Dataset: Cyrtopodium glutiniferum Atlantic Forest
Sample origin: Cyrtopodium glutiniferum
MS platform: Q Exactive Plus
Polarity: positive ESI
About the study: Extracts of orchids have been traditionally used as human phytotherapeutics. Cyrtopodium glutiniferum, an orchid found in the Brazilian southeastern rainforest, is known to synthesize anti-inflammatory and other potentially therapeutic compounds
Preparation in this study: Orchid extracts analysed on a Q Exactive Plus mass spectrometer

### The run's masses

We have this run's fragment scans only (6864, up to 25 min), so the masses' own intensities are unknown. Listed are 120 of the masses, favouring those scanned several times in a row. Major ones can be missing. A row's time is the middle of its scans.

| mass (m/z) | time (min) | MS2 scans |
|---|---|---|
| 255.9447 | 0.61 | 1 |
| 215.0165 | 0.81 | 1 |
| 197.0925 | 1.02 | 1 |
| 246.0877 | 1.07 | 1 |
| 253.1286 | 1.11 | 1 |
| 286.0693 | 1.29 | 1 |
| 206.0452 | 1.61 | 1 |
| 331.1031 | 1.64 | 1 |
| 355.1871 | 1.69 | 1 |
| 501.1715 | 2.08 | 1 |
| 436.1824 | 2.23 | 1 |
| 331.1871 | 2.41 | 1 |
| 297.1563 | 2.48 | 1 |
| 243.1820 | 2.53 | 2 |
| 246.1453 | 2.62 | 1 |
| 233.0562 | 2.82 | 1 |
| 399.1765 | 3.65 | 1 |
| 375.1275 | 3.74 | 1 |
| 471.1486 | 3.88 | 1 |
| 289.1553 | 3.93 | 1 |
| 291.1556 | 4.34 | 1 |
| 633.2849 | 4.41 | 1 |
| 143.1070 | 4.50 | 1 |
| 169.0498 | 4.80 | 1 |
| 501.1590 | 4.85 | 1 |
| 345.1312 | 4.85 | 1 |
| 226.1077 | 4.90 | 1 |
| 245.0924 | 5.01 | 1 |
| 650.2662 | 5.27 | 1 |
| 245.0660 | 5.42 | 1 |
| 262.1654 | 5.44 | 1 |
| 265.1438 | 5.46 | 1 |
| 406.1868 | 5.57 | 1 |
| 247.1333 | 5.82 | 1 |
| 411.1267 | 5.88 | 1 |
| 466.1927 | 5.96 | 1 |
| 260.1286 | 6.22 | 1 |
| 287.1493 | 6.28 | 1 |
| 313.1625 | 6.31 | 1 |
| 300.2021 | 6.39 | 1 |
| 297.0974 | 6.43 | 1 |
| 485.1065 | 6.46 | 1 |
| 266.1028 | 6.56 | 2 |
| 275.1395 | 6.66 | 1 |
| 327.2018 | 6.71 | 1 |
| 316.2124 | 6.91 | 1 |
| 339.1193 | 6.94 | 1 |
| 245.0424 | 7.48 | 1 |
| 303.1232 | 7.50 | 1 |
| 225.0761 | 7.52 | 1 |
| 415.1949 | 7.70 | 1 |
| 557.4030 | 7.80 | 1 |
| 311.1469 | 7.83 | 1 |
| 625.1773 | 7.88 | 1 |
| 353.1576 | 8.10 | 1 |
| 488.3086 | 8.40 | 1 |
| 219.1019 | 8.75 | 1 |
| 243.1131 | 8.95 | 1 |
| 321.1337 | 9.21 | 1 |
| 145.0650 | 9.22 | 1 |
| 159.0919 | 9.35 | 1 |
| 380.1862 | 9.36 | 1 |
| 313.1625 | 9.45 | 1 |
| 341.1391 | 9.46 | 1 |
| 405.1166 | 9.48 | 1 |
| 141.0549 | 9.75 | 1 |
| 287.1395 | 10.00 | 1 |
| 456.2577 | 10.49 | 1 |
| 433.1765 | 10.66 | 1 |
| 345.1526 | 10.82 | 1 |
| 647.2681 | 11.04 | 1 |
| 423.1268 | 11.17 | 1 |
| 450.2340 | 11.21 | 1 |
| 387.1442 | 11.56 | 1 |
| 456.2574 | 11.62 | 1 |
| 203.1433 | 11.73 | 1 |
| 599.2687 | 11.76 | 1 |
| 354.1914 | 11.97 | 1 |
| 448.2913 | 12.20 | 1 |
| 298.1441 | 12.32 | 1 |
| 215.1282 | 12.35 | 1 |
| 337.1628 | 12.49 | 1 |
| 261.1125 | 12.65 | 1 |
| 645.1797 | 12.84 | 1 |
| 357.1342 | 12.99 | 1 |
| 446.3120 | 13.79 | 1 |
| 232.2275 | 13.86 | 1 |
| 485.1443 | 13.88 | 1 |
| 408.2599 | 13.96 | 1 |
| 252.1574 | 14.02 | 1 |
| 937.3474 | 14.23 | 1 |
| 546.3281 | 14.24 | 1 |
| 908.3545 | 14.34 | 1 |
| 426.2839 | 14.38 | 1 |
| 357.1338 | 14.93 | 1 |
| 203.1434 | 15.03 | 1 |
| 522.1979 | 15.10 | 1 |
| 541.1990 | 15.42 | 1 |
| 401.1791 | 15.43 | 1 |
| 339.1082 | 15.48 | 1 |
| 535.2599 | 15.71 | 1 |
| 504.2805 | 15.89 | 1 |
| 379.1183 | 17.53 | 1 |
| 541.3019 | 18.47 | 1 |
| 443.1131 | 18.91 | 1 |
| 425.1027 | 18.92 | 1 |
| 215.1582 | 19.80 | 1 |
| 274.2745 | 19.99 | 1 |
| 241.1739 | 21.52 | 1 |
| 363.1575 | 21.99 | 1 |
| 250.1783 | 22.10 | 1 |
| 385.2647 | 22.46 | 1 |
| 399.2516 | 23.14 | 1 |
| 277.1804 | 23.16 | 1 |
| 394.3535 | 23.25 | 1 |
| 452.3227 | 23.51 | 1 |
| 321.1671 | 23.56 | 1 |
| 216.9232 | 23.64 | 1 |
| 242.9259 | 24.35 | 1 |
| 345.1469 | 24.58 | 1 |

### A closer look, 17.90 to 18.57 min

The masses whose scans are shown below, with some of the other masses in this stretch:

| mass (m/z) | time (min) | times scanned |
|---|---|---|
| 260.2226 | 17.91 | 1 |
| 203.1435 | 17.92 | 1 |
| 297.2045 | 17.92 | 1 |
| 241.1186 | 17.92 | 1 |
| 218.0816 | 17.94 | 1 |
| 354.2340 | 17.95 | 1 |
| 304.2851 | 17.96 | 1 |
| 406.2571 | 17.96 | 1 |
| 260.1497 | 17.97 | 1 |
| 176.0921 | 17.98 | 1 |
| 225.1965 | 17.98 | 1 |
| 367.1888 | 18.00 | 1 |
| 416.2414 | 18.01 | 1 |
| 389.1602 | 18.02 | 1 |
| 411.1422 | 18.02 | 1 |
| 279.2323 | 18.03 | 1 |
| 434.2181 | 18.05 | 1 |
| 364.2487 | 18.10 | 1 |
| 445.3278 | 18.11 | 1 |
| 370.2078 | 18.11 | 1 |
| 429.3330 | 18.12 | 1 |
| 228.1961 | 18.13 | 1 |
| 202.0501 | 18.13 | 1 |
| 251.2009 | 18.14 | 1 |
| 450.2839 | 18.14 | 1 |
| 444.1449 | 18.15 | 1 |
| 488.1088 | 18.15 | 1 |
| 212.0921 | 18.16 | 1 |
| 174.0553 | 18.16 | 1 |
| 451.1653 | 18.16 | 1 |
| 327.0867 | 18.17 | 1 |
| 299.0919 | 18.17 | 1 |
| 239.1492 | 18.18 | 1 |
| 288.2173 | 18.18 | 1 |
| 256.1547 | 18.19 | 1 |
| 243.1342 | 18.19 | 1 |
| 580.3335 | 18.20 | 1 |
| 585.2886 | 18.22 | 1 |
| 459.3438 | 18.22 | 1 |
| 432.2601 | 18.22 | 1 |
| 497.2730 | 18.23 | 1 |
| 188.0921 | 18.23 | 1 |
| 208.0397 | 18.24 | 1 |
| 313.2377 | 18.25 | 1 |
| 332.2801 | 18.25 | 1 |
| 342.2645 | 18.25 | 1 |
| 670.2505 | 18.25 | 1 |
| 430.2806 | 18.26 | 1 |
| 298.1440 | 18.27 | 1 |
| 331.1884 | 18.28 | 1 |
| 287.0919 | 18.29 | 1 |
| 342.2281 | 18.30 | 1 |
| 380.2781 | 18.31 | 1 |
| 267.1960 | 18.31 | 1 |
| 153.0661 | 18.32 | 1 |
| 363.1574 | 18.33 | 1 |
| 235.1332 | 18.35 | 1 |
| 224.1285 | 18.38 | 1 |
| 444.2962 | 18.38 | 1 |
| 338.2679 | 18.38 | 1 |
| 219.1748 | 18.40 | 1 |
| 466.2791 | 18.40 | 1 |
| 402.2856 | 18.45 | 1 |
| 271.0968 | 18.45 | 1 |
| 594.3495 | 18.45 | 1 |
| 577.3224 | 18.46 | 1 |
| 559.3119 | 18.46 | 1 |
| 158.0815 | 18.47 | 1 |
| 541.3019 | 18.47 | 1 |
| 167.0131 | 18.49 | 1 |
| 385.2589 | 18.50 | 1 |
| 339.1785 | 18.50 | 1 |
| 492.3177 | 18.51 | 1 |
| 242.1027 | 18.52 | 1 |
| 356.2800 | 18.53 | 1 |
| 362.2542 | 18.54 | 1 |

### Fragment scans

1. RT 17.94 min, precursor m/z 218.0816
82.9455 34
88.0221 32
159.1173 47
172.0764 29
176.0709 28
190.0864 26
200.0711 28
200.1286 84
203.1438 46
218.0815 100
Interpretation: Best ion formula, uncertain: C12H12NO3+. The call may need more than this one scan.

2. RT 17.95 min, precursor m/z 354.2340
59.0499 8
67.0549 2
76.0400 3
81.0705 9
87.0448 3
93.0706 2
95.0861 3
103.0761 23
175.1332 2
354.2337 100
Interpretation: Small ions: 103.0761 C5H11O2+, 95.0861 C7H11+, 93.0706 C7H9+, 87.0448 C4H7O2+, 81.0705 C6H9+, 76.0400 C2H6NO2+, 67.0549 C5H7+, 59.0499 C3H7O+. Formula: undetermined. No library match.

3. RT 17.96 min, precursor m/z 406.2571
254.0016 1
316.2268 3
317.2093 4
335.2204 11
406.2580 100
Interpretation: Best ion formula, uncertain: C21H37NNaO5+. This ion alone may not settle the call. Confidence 0.66.
Assigned peaks:
- 316.2268: C18H31NNaO2+ (loss of C3H6O3)
- 335.2204: C18H32NaO4+ (loss of C3H5NO)
- 406.2580: C21H37NNaO5+ (precursor)

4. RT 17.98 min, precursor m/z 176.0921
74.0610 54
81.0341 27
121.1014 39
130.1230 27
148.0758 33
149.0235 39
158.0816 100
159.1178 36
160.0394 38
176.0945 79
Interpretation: Losses from the precursor: H2O to 158.0816. Small ions: 158.0816 C7H12NO3+. Formula: undetermined. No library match.

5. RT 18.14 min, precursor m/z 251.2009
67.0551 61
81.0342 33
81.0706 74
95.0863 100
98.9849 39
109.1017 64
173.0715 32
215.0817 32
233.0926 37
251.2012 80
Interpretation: Ion formula C16H27O2+; adduct and structure open. Confidence 1.00.
Assigned peaks:
- 67.0551: C5H7+ (loss of C11H20O2)
- 81.0342: C5H5O+ (loss of C11H22O)
- 81.0706: C6H9+ (loss of C10H18O2)
- 95.0863: C7H11+ (loss of C9H16O2)
- 109.1017: C8H13+ (loss of C8H14O2)
- 251.2012: C16H27O2+ (precursor)

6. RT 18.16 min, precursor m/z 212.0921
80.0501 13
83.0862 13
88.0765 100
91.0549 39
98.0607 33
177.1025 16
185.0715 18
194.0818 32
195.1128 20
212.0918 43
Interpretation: Ion formula C10H14NO4+; adduct and structure open. Confidence 0.99.
Assigned peaks:
- 80.0501: C5H6N+ (loss of C5H8O4)
- 83.0862: C6H11+ (loss of C4H3NO4)
- 88.0765: C4H10NO+ (loss of C6H4O3)
- 91.0549: C7H7+ (loss of C3H7NO4)
- 98.0607: C5H8NO+ (loss of C5H6O3)
- 194.0818: C10H12NO3+ (loss of H2O)
- 212.0918: C10H14NO4+ (precursor)

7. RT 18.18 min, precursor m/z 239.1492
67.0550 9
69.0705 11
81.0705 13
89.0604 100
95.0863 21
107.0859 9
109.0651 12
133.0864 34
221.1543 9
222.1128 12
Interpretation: C10H23O6+; most likely C10H22O6 as [M+H]+. No structure assigned. Confidence 0.98.
Candidates for C10H22O6 [M+H]+, with the chance of each:
- pentaethylene glycol, OCCOCCOCCOCCOCCO: 0.20
- other: 0.80
Assigned peaks:
- 67.0550: C5H7+
- 69.0705: C5H9+
- 81.0705: C6H9+
- 89.0604: C4H9O2+ (loss of C6H14O4)
- 95.0863: C7H11+
- 107.0859: C8H11+
- 109.0651: C7H9O+
- 133.0864: C6H13O3+ (loss of C4H10O3)

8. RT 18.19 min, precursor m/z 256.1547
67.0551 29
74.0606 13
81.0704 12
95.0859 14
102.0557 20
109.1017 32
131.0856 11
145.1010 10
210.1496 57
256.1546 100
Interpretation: Ion formula C13H22NO4+; adduct and structure open. Confidence 0.99.
Assigned peaks:
- 67.0551: C5H7+ (loss of C8H15NO4)
- 74.0606: C3H8NO+ (loss of C10H14O3)
- 81.0704: C6H9+ (loss of C7H13NO4)
- 95.0859: C7H11+ (loss of C6H11NO4)
- 102.0557: C4H8NO2+ (loss of C9H14O2)
- 109.1017: C8H13+ (loss of C5H9NO4)
- 131.0856: C10H11+
- 145.1010: C11H13+
- 210.1496: C12H20NO2+ (loss of CH2O2)
- 256.1546: C13H22NO4+ (precursor)

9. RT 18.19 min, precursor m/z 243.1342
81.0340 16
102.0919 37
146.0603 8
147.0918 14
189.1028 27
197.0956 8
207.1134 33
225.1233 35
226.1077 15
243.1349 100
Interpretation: Ion formula C11H19N2O4+; adduct and structure open. Confidence 0.98.
Assigned peaks:
- 81.0340: C5H5O+ (loss of C6H14N2O3)
- 102.0919: C5H12NO+ (loss of C6H7NO3)
- 146.0603: C9H8NO+
- 147.0918: C9H11N2+
- 189.1028: C11H13N2O+ (loss of 3 H2O)
- 207.1134: C11H15N2O2+ (loss of 2 H2O)
- 226.1077: C11H16NO4+ (loss of NH3)
- 243.1349: C11H19N2O4+ (precursor)

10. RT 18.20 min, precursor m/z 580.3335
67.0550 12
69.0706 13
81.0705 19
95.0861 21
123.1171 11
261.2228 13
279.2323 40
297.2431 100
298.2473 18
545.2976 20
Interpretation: C27H50NO12+; most likely C27H46O12 as [M+NH4]+. No structure assigned. Confidence 0.99.
Assigned peaks:
- 67.0550: C5H7+
- 69.0706: C5H9+
- 81.0705: C6H9+
- 95.0861: C7H11+
- 123.1171: C9H15+
- 261.2228: C18H29O+
- 279.2323: C18H31O2+
- 297.2431: C18H33O3+
- 545.2976: C27H45O11+ (loss of H2O + NH3)

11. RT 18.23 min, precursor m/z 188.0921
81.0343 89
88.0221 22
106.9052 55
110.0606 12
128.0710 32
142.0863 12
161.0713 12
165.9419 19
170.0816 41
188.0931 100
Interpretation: Ion formula C8H14NO4+; adduct and structure open. Confidence 0.98.
Assigned peaks:
- 81.0343: C5H5O+ (loss of C3H9NO3)
- 110.0606: C6H8NO+ (loss of C2H6O3)
- 128.0710: C6H10NO2+ (loss of C2H4O2)
- 142.0863: C7H12NO2+ (loss of CH2O2)
- 170.0816: C8H12NO3+ (loss of H2O)
- 188.0931: C8H14NO4+ (precursor)

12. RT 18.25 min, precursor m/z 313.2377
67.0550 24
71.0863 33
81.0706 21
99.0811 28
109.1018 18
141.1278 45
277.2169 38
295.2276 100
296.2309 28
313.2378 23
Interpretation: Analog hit: FA 18:2;O | [M+H]+ | delta +15.9949 | +O. (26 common, 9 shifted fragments) So [M+H]+ of C18H32O4. The formula is firmer than the structure.
Assigned peaks:
- 67.0550: C5H7+
- 71.0863: C5H11+
- 81.0706: C6H9+
- 99.0811: C6H11O+
- 109.1018: C8H13+
- 277.2169: C18H29O2+ (loss of 2 H2O)
- 295.2276: C18H31O3+ (loss of H2O)
- 313.2378: C18H33O4+ (precursor)

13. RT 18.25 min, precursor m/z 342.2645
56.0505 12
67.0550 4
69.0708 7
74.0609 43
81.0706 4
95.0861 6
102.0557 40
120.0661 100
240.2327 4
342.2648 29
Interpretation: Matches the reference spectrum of FA 15:1 amide of threonine: C19H35NO4, ion [M+H]+.
Assigned peaks:
- 56.0505: C3H6N+
- 67.0550: C5H7+
- 69.0708: C5H9+
- 74.0609: C3H8NO+
- 81.0706: C6H9+
- 95.0861: C7H11+
- 102.0557: C4H8NO2+
- 120.0661: C4H10NO3+
- 342.2648: C19H36NO4+ (precursor)

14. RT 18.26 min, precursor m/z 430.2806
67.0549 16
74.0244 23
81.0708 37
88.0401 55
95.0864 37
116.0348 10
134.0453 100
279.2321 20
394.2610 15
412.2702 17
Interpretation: C22H40NO7+; most likely C22H39NO7 as [M+H]+. No structure assigned. Confidence 0.98.
Assigned peaks:
- 67.0549: C5H7+
- 74.0244: C2H4NO2+
- 81.0708: C6H9+
- 88.0401: C3H6NO2+
- 95.0864: C7H11+
- 116.0348: C4H6NO3+
- 134.0453: C4H8NO4+
- 394.2610: C22H36NO5+ (loss of 2 H2O)

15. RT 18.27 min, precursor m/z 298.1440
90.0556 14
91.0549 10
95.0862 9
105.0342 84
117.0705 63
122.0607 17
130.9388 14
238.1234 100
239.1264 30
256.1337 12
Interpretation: C18H20NO3+; most likely C18H19NO3 as [M+H]+. No structure assigned. Confidence 0.99.
Candidates for C18H19NO3 [M+H]+, with the chance of each:
- [(2S)-2-benzamido-3-phenylpropyl] acetate, CC(=O)OCC(Cc1ccccc1)NC(=O)c1ccccc1 (in silico): 0.22
- other: 0.78
Assigned peaks:
- 90.0556: C3H8NO2+
- 91.0549: C7H7+
- 95.0862: C7H11+
- 105.0342: C7H5O+ (loss of C11H15NO2)
- 117.0705: C9H9+ (loss of C9H11NO3)
- 122.0607: C7H8NO+ (loss of C11H12O2)
- 238.1234: C16H16NO+ (loss of C2H4O2)
- 256.1337: C16H18NO2+ (loss of C2H2O)

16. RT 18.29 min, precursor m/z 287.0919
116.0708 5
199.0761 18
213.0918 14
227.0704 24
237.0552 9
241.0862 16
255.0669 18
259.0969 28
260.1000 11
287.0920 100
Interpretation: Ion formula C16H15O5+; adduct and structure open. Confidence 1.00.
Assigned peaks:
- 199.0761: C13H11O2+ (loss of C3H4O3)
- 213.0918: C14H13O2+ (loss of C2H2O3)
- 237.0552: C15H9O3+
- 255.0669: C15H11O4+ (loss of CH4O)
- 259.0969: C15H15O4+ (loss of CO)
- 287.0920: C16H15O5+ (precursor)

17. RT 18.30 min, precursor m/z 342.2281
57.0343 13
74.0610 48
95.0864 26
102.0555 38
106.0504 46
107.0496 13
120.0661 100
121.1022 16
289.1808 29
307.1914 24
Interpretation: C18H32NO5+; most likely C18H31NO5 as [M+H]+. No structure assigned. Confidence 0.92.
Assigned peaks:
- 57.0343: C3H5O+
- 74.0610: C3H8NO+
- 95.0864: C7H11+
- 102.0555: C4H8NO2+
- 106.0504: C3H8NO3+
- 107.0496: C7H7O+
- 120.0661: C4H10NO3+
- 121.1022: C9H13+
- 289.1808: C18H25O3+ (loss of 2 H2O + NH3)
- 307.1914: C18H27O4+ (loss of H2O + NH3)

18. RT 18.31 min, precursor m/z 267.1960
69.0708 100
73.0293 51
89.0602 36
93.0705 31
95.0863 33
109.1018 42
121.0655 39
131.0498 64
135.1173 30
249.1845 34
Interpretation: Ion formula C16H27O3+; adduct and structure open. Confidence 1.00.
Assigned peaks:
- 69.0708: C5H9+ (loss of C11H18O3)
- 73.0293: C3H5O2+ (loss of C13H22O)
- 93.0705: C7H9+ (loss of C9H18O3)
- 95.0863: C7H11+ (loss of C9H16O3)
- 109.1018: C8H13+ (loss of C8H14O3)
- 121.0655: C8H9O+ (loss of C8H18O2)
- 131.0498: C9H7O+
- 135.1173: C10H15+ (loss of C6H12O3)

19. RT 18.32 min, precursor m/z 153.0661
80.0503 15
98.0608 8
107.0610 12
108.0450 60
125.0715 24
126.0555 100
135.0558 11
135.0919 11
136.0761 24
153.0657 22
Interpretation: C7H9N2O2+; most likely C7H8N2O2 as [M+H]+. No structure assigned. Confidence 0.83.
Assigned peaks:
- 80.0503: C5H6N+ (loss of C2H3NO2)
- 98.0608: C5H8NO+ (loss of C2HNO)
- 107.0610: C6H7N2+ (loss of CH2O2)
- 108.0450: C6H6NO+ (loss of CH3NO)
- 125.0715: C6H9N2O+ (loss of CO)
- 126.0555: C6H8NO2+ (loss of HCN)
- 135.0558: C7H7N2O+ (loss of H2O)
- 153.0657: C7H9N2O2+ (precursor)

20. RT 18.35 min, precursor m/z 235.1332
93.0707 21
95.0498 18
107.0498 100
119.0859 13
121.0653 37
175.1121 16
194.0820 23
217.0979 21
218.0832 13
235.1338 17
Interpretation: Ion formula C14H19O3+; adduct and structure open. Confidence 1.00.
Assigned peaks:
- 93.0707: C7H9+ (loss of C7H10O3)
- 95.0498: C6H7O+ (loss of C8H12O2)
- 107.0498: C7H7O+ (loss of C7H12O2)
- 119.0859: C9H11+ (loss of C5H8O3)
- 121.0653: C8H9O+ (loss of C6H10O2)
- 175.1121: C12H15O+ (loss of C2H4O2)
- 235.1338: C14H19O3+ (precursor)

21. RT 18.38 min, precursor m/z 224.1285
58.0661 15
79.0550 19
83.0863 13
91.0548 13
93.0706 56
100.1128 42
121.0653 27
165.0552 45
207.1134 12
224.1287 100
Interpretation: Ion formula C12H18NO3+; adduct and structure open. Confidence 0.99.
Assigned peaks:
- 58.0661: C3H8N+ (loss of C9H10O3)
- 79.0550: C6H7+ (loss of C6H11NO3)
- 83.0863: C6H11+ (loss of C6H7NO3)
- 91.0548: C7H7+ (loss of C5H11NO3)
- 93.0706: C7H9+ (loss of C5H9NO3)
- 100.1128: C6H14N+ (loss of C6H4O3)
- 121.0653: C8H9O+ (loss of C4H9NO2)
- 165.0552: C9H9O3+ (loss of C3H9N)
- 224.1287: C12H18NO3+ (precursor)

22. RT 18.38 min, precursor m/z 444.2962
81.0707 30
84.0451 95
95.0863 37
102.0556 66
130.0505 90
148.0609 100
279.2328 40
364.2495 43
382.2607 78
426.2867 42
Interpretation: C23H42NO7+; most likely C23H41NO7 as [M+H]+. No structure assigned. Confidence 0.97. Class: Carboxylic acids and derivatives.
Candidates for C23H41NO7 [M+H]+, with the chance of each:
- 2-(17-carboxyheptadecanoylamino)pentanedioic acid, O=C(O)CCCCCCCCCCCCCCCCC(=O)NC(CCC(=O)O)C(=O)O: 0.10
- other: 0.90
Assigned peaks:
- 81.0707: C6H9+
- 84.0451: C4H6NO+
- 95.0863: C7H11+
- 102.0556: C4H8NO2+
- 130.0505: C5H8NO3+
- 148.0609: C5H10NO4+
- 279.2328: C18H31O2+ (loss of C5H11NO5)
- 364.2495: C21H34NO4+
- 382.2607: C21H36NO5+ (loss of C2H6O2)
- 426.2867: C23H40NO6+ (loss of H2O)

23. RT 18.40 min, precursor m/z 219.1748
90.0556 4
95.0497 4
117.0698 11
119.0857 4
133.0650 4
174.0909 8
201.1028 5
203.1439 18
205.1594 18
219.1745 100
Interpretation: Ion formula C15H23O+; adduct and structure open. Confidence 1.00.
Candidates for C15H24O2 [M+H-H2O]+, with the chance of each:
- 3,5-Di-tert-butyl-4-hydroxybenzyl alcohol, CC(C)(C)c1cc(CO)cc(C(C)(C)C)c1O: 0.07
- 2,6-di-tert-butyl-4-methoxyphenol, COc1cc(C(C)(C)C)c(O)c(C(C)(C)C)c1: 0.04
- other: 0.89
Assigned peaks:
- 95.0497: C6H7O+ (loss of C9H16)
- 117.0698: C9H9+ (loss of C6H14O)
- 119.0857: C9H11+ (loss of C6H12O)
- 133.0650: C9H9O+ (loss of C6H14)
- 203.1439: C14H19O+ (loss of CH4)
- 205.1594: C14H21O+ (loss of CH2)
- 219.1745: C15H23O+ (precursor)

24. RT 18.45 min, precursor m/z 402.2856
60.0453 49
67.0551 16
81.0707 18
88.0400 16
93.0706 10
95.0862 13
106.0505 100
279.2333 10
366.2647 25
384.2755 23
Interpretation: C21H40NO6+; most likely C21H39NO6 as [M+H]+. No structure assigned. Confidence 0.73.
Assigned peaks:
- 60.0453: C2H6NO+
- 67.0551: C5H7+
- 81.0707: C6H9+
- 88.0400: C3H6NO2+
- 93.0706: C7H9+
- 95.0862: C7H11+
- 106.0505: C3H8NO3+
- 279.2333: C18H31O2+ (loss of C3H9NO4)
- 384.2755: C21H38NO5+ (loss of H2O)

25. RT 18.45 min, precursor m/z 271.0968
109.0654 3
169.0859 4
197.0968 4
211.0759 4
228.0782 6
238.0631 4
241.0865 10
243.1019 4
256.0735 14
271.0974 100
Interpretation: C16H15O4+; most likely C16H14O4 as [M+H]+. No structure assigned. Confidence 0.78.
Assigned peaks:
- 109.0654: C7H9O+ (loss of C9H6O3)
- 197.0968: C14H13O+ (loss of C2H2O3)
- 211.0759: C14H11O2+ (loss of C2H4O2)
- 238.0631: C15H10O3+•
- 241.0865: C15H13O3+ (loss of CH2O)
- 243.1019: C15H15O3+ (loss of CO)
- 256.0735: C15H12O4+•
- 271.0974: C16H15O4+ (precursor)

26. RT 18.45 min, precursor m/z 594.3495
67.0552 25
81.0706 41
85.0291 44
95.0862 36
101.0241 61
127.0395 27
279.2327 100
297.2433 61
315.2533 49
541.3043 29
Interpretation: C28H52NO12+; most likely C28H48O12 as [M+NH4]+. No structure assigned. Confidence 0.99.
Assigned peaks:
- 67.0552: C5H7+
- 81.0706: C6H9+
- 85.0291: C4H5O2+
- 95.0862: C7H11+
- 101.0241: C4H5O3+
- 127.0395: C6H7O3+
- 279.2327: C18H31O2+
- 297.2433: C18H33O3+
- 541.3043: C28H45O10+ (loss of 2 H2O + NH3)

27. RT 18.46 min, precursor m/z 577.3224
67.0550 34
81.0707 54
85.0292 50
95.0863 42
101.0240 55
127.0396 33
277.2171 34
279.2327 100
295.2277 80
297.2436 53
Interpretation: Appears at about the same time as scan 26, and the two masses fit one molecule, C28H48O12, as [M+NH4]+ there and [M+H]+ here. That would make the ion C28H49O12+.
Assigned peaks:
- 67.0550: C5H7+
- 81.0707: C6H9+
- 85.0292: C4H5O2+
- 95.0863: C7H11+
- 101.0240: C4H5O3+
- 127.0396: C6H7O3+
- 277.2171: C18H29O2+
- 279.2327: C18H31O2+
- 295.2277: C18H31O3+
- 297.2436: C18H33O3+

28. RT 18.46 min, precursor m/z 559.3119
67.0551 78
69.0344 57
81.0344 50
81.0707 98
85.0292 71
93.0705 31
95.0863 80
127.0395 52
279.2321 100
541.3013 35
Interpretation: Elutes with scan 26, and together they fit one molecule, C28H48O12, as [M+NH4]+ there and [M+H-H2O]+ here. The ion is then C28H47O11+.
Assigned peaks:
- 67.0551: C5H7+
- 69.0344: C4H5O+
- 81.0344: C5H5O+
- 81.0707: C6H9+
- 85.0292: C4H5O2+
- 93.0705: C7H9+
- 95.0863: C7H11+
- 127.0395: C6H7O3+

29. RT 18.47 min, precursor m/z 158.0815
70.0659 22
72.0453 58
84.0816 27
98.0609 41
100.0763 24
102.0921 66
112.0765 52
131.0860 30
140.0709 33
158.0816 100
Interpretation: C7H12NO3+; most likely C7H11NO3 as [M+H]+. No structure assigned. Confidence 0.74.
Assigned peaks:
- 70.0659: C4H8N+ (loss of C3H4O3)
- 72.0453: C3H6NO+ (loss of C4H6O2)
- 84.0816: C5H10N+ (loss of C2H2O3)
- 98.0609: C5H8NO+ (loss of C2H4O2)
- 100.0763: C5H10NO+ (loss of C2H2O2)
- 102.0921: C5H12NO+ (loss of C2O2)
- 112.0765: C6H10NO+ (loss of CH2O2)
- 140.0709: C7H10NO2+ (loss of H2O)
- 158.0816: C7H12NO3+ (precursor)

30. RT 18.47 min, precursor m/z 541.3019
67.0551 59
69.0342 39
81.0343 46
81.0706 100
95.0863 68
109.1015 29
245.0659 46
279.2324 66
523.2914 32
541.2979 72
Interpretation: Elutes with scan 26, and together they fit one molecule, C28H48O12, as [M+NH4]+ there and [M+H-2H2O]+ here. From this scan alone: Small ions: 109.1015 C8H13+, 95.0863 C7H11+, 81.0706 C6H9+, 81.0343 C5H5O+, 69.0342 C4H5O+. Formula: undetermined. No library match.

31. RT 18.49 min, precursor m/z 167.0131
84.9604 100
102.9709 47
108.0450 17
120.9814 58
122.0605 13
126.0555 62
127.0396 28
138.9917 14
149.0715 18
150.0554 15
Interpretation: Probably not a sample metabolite as such: calcium adduct ion, CaC5H7N2O2+. Confidence 0.65.

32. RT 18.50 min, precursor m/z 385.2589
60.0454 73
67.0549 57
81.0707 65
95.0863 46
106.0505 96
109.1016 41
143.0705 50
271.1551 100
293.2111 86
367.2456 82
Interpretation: C21H37O6+; most likely C21H36O6 as [M+H]+. No structure assigned. Confidence 0.80.
Assigned peaks:
- 67.0549: C5H7+
- 81.0707: C6H9+
- 95.0863: C7H11+
- 109.1016: C8H13+
- 143.0705: C7H11O3+
- 271.1551: C14H23O5+ (loss of C7H14O)

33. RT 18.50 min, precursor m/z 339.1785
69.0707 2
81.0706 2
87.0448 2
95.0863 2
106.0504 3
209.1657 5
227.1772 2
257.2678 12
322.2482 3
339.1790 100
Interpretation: Ion formula C16H28NaO6+; adduct and structure open. This ion alone may not settle the call.

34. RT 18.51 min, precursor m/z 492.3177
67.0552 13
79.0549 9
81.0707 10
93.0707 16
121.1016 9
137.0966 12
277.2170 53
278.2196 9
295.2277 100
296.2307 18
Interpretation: C24H46NO9+; most likely C24H42O9 as [M+NH4]+. No structure assigned. Confidence 0.94. Class: Fatty Acyls.
Assigned peaks:
- 67.0552: C5H7+
- 79.0549: C6H7+
- 81.0707: C6H9+
- 93.0707: C7H9+
- 121.1016: C9H13+
- 137.0966: C9H13O+
- 295.2277: C18H31O3+ (loss of C6H15NO6)

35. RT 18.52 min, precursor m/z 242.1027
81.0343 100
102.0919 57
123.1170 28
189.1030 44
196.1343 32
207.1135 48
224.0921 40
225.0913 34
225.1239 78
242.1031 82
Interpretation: Losses from the precursor: H2O to 224.0921. Small ions: 102.0919 C5H12NO+, 81.0343 C5H5O+. Formula: undetermined. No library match.

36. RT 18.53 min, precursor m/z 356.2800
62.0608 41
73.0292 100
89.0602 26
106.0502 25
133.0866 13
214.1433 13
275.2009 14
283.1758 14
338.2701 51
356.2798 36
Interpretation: Ion formula C20H38NO4+; adduct and structure open. Confidence 0.99.
Assigned peaks:
- 62.0608: C2H8NO+
- 73.0292: C3H5O2+
- 106.0502: C3H8NO3+
- 338.2701: C20H36NO3+ (loss of H2O)
- 356.2798: C20H38NO4+ (precursor)

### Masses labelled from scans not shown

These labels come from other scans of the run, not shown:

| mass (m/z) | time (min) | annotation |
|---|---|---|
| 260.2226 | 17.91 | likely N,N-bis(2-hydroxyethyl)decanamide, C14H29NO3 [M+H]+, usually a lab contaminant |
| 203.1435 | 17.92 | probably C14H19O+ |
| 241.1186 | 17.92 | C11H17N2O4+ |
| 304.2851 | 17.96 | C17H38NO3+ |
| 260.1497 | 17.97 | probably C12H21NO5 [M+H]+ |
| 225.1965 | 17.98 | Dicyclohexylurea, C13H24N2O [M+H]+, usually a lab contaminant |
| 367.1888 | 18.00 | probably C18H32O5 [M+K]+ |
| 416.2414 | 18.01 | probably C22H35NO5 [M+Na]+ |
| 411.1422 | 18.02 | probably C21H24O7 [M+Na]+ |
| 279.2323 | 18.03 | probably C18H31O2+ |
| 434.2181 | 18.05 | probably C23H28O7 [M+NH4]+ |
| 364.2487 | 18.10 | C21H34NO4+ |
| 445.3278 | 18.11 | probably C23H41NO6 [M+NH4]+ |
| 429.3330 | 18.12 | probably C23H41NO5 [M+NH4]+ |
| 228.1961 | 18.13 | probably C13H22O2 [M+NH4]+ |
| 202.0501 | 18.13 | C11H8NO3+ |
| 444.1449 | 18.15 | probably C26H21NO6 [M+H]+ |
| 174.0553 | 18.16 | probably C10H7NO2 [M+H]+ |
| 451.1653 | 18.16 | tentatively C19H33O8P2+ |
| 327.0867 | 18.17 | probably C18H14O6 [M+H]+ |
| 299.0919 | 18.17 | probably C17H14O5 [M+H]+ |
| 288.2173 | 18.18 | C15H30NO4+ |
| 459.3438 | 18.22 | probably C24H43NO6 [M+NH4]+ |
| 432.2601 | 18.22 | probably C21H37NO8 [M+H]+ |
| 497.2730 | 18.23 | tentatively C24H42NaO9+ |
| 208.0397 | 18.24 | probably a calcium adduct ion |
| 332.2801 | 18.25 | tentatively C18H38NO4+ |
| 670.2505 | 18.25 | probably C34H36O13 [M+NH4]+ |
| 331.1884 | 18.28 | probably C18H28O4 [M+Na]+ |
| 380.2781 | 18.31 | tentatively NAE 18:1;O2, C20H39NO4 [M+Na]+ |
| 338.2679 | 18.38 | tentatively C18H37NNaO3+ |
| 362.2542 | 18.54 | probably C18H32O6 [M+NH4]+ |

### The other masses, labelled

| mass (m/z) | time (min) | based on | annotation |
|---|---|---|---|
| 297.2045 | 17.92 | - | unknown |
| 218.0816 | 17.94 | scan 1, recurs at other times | tentatively C12H12NO3+ (perhaps background, or a peak's tail) |
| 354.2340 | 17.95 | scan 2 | unknown |
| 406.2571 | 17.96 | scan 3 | tentatively C21H37NNaO5+ |
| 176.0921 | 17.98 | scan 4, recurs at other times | unknown (perhaps background, or a peak's tail) |
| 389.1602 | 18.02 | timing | probably [M+H]+ of the molecule that gives 411.1422 (C21H24O7) |
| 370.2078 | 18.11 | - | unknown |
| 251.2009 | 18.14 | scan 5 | C16H27O2+ |
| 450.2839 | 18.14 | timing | probably [M+Na]+ of the molecule that gives 445.3278 (C23H41NO6) |
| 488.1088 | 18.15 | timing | probably [M+2Na-H]+ of the molecule that gives 444.1449 (C26H21NO6) |
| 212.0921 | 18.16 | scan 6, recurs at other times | C10H14NO4+ (perhaps background, or a peak's tail) |
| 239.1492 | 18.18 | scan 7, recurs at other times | probably C10H22O6 [M+H]+ (perhaps background, or a peak's tail) |
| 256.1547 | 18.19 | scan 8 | C13H22NO4+ |
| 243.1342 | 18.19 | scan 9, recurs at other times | C11H19N2O4+ (perhaps background, or a peak's tail) |
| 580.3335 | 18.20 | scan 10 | probably C27H46O12 [M+NH4]+ |
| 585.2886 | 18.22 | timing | probably [M+Na]+ of the molecule that gives 580.3335 (C27H46O12) |
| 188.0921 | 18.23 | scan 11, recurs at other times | C8H14NO4+ (perhaps background, or a peak's tail) |
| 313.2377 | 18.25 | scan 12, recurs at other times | probably C18H32O4 [M+H]+ (perhaps background, or a peak's tail) |
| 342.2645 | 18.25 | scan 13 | putatively FA 15:1 amide of threonine, C19H35NO4 [M+H]+ |
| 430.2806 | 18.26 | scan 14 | probably C22H39NO7 [M+H]+ |
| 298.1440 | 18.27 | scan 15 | probably C18H19NO3 [M+H]+ |
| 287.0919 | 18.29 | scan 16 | C16H15O5+ |
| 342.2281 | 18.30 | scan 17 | probably C18H31NO5 [M+H]+ |
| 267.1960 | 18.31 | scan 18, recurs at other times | C16H27O3+ (perhaps background, or a peak's tail) |
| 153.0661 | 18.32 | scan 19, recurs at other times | probably C7H8N2O2 [M+H]+ (perhaps background, or a peak's tail) |
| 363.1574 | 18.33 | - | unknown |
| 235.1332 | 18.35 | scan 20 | C14H19O3+ |
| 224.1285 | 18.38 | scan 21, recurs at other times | C12H18NO3+ (perhaps background, or a peak's tail) |
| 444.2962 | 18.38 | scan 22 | probably C23H41NO7 [M+H]+ |
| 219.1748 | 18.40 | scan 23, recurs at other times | C15H23O+ (perhaps background, or a peak's tail) |
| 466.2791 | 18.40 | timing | probably [M+Na]+ of the molecule that gives 444.2962 (C23H41NO7) |
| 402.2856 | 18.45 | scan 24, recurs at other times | probably C21H39NO6 [M+H]+ (perhaps background, or a peak's tail) |
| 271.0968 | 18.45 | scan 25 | probably C16H14O4 [M+H]+ |
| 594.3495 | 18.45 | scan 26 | probably C28H48O12 [M+NH4]+ |
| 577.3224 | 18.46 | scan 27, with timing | probably [M+H]+ of the molecule that gives 594.3495 (C28H48O12) |
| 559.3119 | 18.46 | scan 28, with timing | probably [M+H-H2O]+ of the molecule that gives 594.3495 (C28H48O12) |
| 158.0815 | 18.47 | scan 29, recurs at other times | probably C7H11NO3 [M+H]+ (perhaps background, or a peak's tail) |
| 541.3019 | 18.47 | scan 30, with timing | probably [M+H-2H2O]+ of the molecule that gives 594.3495 (C28H48O12) |
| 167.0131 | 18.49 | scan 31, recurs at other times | probably a calcium adduct ion (perhaps background, or a peak's tail) |
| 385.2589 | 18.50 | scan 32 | probably C21H36O6 [M+H]+ |
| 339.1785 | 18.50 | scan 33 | probably C16H28NaO6+ |
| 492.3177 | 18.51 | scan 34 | probably C24H42O9 [M+NH4]+ |
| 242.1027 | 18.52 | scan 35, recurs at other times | unknown (perhaps background, or a peak's tail) |
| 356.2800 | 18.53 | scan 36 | C20H38NO4+ |

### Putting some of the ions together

- At 18.02 min, 2 masses probably come from one molecule, C21H24O7: 411.1422 [M+Na]+ and 389.1602 [M+H]+.
- At 18.11 min, 2 masses probably come from one molecule, C23H41NO6: 445.3278 [M+NH4]+ and 450.2839 [M+Na]+.
- At 18.15 min, 2 masses probably come from one molecule, C26H21NO6: 444.1449 [M+H]+ and 488.1088 [M+2Na-H]+.
- At 18.20 min, 2 masses probably come from one molecule, C27H46O12: 580.3335 [M+NH4]+ and 585.2886 [M+Na]+.
- At 18.38 min, 2 masses probably come from one molecule, C23H41NO7: 444.2962 [M+H]+ and 466.2791 [M+Na]+.
- At 18.45 min, 4 masses probably come from one molecule, C28H48O12: 594.3495 [M+NH4]+, 577.3224 [M+H]+, 559.3119 [M+H-H2O]+ and 541.3019 [M+H-2H2O]+.